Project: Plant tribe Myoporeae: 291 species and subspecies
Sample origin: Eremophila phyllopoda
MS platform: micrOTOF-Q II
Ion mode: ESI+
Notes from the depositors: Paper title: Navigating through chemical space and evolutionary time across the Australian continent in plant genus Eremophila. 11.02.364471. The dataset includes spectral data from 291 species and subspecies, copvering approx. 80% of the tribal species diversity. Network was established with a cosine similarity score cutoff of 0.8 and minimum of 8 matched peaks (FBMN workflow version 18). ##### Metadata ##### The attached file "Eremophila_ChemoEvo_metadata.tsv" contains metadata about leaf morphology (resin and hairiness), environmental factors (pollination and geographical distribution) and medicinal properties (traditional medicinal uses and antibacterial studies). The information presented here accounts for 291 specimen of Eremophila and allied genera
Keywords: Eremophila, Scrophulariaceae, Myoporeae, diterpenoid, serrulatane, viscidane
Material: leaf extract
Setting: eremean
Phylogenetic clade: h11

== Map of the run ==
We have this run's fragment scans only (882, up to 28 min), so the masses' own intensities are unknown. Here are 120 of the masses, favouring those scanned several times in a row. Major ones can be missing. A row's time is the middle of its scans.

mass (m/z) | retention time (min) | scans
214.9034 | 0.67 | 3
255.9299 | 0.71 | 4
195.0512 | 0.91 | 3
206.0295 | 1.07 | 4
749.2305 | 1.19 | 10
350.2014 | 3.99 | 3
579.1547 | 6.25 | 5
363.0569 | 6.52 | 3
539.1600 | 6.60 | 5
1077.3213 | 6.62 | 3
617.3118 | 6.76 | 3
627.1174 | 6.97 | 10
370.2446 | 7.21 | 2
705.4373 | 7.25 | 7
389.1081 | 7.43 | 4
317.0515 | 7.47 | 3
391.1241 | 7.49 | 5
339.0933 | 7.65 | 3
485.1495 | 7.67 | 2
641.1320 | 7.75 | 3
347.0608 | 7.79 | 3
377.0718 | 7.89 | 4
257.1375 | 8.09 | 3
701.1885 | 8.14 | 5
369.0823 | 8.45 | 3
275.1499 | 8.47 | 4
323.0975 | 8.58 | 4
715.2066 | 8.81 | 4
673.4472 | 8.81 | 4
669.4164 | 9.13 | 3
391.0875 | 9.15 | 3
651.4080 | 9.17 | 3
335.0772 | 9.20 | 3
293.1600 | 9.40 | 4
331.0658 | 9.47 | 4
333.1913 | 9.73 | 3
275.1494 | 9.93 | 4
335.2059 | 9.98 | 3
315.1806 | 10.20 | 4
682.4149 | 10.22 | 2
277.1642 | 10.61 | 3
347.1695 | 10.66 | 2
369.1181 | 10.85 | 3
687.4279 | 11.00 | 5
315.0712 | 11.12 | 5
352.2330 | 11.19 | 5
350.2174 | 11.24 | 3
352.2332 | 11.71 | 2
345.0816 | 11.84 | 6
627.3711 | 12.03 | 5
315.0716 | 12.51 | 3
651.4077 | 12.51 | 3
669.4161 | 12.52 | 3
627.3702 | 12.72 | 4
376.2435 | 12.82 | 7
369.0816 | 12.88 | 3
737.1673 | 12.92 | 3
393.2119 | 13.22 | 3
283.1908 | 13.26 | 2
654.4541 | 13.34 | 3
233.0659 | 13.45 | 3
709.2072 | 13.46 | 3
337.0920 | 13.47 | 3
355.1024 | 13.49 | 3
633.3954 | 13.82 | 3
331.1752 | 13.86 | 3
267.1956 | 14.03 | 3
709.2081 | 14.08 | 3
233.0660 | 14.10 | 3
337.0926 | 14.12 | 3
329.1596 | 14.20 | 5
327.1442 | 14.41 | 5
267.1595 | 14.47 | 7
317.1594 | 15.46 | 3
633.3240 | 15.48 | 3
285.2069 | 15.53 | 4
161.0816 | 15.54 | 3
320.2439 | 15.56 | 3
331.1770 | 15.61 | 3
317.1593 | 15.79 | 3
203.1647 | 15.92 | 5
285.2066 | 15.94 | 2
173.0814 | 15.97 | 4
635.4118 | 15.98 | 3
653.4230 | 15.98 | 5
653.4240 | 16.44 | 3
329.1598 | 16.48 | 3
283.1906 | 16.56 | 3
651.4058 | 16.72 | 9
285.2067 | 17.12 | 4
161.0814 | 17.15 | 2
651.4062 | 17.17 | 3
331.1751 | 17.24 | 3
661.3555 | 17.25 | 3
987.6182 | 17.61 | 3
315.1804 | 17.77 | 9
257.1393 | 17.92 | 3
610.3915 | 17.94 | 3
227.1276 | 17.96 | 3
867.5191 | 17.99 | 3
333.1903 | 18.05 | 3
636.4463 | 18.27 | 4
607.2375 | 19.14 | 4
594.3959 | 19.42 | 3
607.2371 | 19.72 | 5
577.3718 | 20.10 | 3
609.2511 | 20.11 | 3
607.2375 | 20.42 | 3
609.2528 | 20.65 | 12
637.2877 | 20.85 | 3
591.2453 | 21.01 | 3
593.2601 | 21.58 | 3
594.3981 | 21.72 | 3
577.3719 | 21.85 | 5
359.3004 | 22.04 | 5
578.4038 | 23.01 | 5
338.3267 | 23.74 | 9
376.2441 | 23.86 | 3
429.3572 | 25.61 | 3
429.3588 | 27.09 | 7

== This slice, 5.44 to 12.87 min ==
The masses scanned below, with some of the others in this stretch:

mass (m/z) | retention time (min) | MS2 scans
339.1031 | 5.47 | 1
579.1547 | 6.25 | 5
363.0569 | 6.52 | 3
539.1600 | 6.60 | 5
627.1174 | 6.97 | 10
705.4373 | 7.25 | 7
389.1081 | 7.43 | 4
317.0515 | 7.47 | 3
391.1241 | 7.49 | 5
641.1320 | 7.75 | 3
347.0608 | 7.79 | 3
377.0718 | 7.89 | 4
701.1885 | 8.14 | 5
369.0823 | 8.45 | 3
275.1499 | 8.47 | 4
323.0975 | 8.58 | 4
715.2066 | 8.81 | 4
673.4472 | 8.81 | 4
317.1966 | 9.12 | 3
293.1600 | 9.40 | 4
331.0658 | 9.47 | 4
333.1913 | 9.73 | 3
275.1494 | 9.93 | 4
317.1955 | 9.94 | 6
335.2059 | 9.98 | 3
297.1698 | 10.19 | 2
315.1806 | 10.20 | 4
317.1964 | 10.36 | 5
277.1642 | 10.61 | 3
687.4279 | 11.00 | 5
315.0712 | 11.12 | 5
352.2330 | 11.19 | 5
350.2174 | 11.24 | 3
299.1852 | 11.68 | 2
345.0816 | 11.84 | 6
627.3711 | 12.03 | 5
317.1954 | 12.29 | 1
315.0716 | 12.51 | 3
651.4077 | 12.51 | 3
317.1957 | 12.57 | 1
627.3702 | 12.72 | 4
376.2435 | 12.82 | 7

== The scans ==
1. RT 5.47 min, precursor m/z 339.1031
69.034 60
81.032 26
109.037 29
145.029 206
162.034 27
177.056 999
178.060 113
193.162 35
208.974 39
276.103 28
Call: Best ion formula, uncertain: C16H19O8+. Estimated probability 0.79. Class: Cinnamic acids and derivatives.
Peak formulas, by exact mass:
  m/z 69.034 C4H5O+
  m/z 145.029 C9H5O2+
  m/z 177.056 C10H9O3+

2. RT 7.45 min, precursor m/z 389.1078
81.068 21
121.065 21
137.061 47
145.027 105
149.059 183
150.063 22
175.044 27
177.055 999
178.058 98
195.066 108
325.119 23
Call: Best ion formula, uncertain: C16H21O11+. Another ion of the same compound would help confirm this. Estimated probability 0.75.
Peak formulas, by exact mass:
  m/z 137.061 C8H9O2+
  m/z 145.027 C9H5O2+
  m/z 149.059 C9H9O2+
  m/z 177.055 C10H9O3+
  m/z 195.066 C10H11O4+

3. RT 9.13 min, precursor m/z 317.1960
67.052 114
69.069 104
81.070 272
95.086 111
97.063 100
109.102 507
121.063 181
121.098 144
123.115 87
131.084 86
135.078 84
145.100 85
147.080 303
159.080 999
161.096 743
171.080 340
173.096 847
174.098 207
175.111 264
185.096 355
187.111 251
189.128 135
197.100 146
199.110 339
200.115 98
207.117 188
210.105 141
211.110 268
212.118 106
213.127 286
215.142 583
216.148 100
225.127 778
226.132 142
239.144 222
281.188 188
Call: Reads as calcium adduct ion (CaC13H31N3O3+). Estimated probability 0.56.

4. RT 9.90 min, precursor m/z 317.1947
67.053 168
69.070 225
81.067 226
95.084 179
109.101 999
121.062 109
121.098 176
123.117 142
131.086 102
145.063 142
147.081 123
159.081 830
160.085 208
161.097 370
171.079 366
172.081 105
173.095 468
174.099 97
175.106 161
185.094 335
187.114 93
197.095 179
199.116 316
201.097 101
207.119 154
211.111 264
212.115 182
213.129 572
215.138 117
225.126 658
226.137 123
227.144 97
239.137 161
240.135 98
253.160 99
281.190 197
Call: Reads as calcium adduct ion (CaC13H31N3O3+). Estimated probability 0.56.

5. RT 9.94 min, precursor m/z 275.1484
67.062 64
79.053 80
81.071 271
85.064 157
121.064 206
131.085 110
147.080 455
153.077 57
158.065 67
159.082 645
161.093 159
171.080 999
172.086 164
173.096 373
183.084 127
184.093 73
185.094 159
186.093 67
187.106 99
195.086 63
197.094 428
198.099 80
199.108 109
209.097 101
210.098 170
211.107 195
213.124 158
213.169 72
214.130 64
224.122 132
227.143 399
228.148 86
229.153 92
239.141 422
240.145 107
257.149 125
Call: Reads as calcium adduct ion (CaC11H27N2OS+). Estimated probability 0.55.

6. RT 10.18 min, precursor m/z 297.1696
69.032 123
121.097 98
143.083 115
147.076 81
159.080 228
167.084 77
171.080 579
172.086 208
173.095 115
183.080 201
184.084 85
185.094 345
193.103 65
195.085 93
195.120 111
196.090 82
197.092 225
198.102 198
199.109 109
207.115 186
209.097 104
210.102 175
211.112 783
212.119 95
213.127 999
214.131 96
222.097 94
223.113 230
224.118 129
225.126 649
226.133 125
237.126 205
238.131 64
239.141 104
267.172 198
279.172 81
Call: Reads as calcium adduct ion (CaC13H27N3O2+). Estimated probability 0.58.

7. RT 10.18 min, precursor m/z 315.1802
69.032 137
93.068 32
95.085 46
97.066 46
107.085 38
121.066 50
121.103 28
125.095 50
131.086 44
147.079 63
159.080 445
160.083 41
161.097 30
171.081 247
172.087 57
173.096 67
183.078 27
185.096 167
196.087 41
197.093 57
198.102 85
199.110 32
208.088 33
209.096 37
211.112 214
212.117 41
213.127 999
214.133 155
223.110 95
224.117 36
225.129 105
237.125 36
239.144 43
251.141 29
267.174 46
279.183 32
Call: Reads as calcium adduct ion (CaC13H32O4Na+). Estimated probability 0.51.

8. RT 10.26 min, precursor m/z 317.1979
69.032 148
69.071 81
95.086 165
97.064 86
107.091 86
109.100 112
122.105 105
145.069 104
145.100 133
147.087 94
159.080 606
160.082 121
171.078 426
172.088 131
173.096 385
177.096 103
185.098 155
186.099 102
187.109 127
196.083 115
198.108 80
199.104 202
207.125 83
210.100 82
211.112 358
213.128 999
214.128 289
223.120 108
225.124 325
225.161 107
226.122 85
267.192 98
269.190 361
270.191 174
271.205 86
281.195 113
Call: Reads as calcium adduct ion (CaC14H30N4Na+). Estimated probability 0.55.

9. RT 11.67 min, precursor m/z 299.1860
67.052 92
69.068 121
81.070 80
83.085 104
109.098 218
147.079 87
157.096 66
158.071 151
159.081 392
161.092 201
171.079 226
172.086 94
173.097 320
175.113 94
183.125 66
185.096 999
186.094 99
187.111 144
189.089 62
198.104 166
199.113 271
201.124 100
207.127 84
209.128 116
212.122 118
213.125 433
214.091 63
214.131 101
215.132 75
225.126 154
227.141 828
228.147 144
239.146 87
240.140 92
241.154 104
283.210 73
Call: The ion is C16H27O5+. A better scan would help confirm this. Estimated probability 0.91.
Peak formulas, by exact mass:
  m/z 81.070 C6H9+
  m/z 83.085 C6H11+
  m/z 147.079 C10H11O+
  m/z 185.096 C13H13O+
  m/z 187.111 C13H15O+
  m/z 199.113 C14H15O+
  m/z 213.125 C15H17O+
  m/z 227.141 C16H19O+

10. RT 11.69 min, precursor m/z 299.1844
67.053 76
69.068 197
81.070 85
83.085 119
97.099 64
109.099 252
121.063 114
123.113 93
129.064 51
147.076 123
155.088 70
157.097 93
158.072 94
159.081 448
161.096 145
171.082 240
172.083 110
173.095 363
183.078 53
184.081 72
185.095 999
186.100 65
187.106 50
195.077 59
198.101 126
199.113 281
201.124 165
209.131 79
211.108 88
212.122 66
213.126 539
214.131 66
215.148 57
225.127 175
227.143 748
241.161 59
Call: Reads as calcium adduct ion (CaC13H32O3Na+). Estimated probability 0.51.

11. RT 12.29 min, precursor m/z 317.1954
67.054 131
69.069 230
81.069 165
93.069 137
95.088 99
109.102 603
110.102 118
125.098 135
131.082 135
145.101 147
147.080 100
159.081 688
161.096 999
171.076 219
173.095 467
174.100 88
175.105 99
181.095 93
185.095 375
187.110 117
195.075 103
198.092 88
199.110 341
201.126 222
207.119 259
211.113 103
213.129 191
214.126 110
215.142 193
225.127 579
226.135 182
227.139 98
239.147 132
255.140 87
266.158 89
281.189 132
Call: Reads as calcium adduct ion (CaC13H31N3O3+). Estimated probability 0.56.

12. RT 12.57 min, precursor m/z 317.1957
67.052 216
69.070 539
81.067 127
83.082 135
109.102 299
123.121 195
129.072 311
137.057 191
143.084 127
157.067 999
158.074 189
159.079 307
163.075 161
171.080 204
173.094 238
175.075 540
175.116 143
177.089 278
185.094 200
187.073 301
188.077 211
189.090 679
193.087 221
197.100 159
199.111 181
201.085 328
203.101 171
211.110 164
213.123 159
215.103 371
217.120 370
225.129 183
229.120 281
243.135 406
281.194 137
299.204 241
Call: Reads as calcium adduct ion (CaC11H32N3O3Na+). Estimated probability 0.64.

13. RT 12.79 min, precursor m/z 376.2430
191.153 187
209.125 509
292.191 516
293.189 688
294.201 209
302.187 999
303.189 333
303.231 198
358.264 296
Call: Best ion formula, uncertain: C22H34NO4+. A better scan would help confirm this. Estimated probability 0.73.
Peak formulas, by exact mass:
  m/z 292.191 C17H26NO3+
  m/z 293.189 C21H25O+
  m/z 303.231 C20H31O2+

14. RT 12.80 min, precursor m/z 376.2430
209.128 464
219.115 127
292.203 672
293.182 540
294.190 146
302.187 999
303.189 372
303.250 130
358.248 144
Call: Best ion formula, uncertain: C22H34NO4+. A better scan would help confirm this.

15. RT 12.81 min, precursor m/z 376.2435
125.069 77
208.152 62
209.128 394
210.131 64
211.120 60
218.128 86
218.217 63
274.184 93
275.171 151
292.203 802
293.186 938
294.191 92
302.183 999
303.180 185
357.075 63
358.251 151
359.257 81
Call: Best ion formula, uncertain: C22H34NO4+. A better scan would help confirm this.

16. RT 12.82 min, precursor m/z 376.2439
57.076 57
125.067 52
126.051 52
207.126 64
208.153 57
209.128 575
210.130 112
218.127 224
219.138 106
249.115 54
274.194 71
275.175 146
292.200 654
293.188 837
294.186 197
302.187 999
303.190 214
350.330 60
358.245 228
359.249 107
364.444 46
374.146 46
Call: Best ion formula, uncertain: C22H34NO4+. A better scan would help confirm this. Estimated probability 0.75.
Peak formulas, by exact mass:
  m/z 208.153 C9H22NO4+
  m/z 219.138 C14H19O2+
  m/z 293.188 C21H25O+
  m/z 294.186 C20H24NO+

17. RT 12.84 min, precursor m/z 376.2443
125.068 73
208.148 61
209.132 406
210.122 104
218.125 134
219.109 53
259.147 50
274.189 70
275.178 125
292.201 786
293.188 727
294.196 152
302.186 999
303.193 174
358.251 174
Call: Best ion formula, uncertain: C22H34NO4+. A better scan would help confirm this. Estimated probability 0.71.
Peak formulas, by exact mass:
  m/z 259.147 C20H19+
  m/z 275.178 C21H23+
  m/z 293.188 C21H25O+
  m/z 303.193 C19H27O3+

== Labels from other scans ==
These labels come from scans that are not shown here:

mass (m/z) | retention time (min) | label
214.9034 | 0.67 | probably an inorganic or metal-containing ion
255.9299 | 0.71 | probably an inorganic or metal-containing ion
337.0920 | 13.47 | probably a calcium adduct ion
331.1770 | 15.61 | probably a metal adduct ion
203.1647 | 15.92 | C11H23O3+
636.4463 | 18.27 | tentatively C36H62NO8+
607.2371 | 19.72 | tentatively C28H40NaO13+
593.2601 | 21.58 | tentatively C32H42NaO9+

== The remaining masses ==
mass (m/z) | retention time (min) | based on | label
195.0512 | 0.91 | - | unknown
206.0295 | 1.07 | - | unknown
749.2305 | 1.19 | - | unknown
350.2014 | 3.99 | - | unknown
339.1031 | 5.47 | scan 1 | tentatively C16H19O8+
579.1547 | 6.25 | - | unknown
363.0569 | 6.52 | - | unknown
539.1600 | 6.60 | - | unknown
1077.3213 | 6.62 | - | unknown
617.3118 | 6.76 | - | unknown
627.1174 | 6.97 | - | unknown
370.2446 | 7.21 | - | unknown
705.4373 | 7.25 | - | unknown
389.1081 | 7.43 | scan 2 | tentatively C16H21O11+
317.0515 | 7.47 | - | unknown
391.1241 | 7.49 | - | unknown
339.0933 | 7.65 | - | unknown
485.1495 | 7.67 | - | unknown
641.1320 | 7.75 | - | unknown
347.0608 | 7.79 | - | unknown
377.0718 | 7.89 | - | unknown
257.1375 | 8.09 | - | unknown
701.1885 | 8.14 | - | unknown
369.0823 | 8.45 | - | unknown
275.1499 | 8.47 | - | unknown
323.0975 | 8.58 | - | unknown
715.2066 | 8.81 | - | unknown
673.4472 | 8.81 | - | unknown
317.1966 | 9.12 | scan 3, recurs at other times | probably a calcium adduct ion (perhaps background, or a peak's tail)
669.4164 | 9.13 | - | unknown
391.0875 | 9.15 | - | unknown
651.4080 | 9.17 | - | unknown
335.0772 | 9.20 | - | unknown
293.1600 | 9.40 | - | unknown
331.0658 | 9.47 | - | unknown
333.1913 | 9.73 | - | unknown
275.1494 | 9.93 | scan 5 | probably a calcium adduct ion
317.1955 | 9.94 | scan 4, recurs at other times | probably a calcium adduct ion (perhaps background, or a peak's tail)
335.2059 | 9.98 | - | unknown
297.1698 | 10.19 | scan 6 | probably a calcium adduct ion
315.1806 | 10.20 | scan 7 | probably a calcium adduct ion
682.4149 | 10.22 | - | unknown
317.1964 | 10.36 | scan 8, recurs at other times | probably a calcium adduct ion (perhaps background, or a peak's tail)
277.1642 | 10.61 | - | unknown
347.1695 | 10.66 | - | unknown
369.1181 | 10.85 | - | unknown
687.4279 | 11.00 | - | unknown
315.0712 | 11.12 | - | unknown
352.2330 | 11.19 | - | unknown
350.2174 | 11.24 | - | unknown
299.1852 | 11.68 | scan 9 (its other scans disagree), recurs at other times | probably C16H27O5+ (perhaps background, or a peak's tail)
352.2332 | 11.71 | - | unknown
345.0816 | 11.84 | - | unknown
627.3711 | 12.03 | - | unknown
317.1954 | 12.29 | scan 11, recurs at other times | probably a calcium adduct ion (perhaps background, or a peak's tail)
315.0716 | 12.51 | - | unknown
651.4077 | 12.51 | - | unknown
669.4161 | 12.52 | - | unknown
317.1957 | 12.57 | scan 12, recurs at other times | probably a calcium adduct ion (perhaps background, or a peak's tail)
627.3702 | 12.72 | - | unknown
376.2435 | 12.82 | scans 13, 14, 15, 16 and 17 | tentatively C22H34NO4+
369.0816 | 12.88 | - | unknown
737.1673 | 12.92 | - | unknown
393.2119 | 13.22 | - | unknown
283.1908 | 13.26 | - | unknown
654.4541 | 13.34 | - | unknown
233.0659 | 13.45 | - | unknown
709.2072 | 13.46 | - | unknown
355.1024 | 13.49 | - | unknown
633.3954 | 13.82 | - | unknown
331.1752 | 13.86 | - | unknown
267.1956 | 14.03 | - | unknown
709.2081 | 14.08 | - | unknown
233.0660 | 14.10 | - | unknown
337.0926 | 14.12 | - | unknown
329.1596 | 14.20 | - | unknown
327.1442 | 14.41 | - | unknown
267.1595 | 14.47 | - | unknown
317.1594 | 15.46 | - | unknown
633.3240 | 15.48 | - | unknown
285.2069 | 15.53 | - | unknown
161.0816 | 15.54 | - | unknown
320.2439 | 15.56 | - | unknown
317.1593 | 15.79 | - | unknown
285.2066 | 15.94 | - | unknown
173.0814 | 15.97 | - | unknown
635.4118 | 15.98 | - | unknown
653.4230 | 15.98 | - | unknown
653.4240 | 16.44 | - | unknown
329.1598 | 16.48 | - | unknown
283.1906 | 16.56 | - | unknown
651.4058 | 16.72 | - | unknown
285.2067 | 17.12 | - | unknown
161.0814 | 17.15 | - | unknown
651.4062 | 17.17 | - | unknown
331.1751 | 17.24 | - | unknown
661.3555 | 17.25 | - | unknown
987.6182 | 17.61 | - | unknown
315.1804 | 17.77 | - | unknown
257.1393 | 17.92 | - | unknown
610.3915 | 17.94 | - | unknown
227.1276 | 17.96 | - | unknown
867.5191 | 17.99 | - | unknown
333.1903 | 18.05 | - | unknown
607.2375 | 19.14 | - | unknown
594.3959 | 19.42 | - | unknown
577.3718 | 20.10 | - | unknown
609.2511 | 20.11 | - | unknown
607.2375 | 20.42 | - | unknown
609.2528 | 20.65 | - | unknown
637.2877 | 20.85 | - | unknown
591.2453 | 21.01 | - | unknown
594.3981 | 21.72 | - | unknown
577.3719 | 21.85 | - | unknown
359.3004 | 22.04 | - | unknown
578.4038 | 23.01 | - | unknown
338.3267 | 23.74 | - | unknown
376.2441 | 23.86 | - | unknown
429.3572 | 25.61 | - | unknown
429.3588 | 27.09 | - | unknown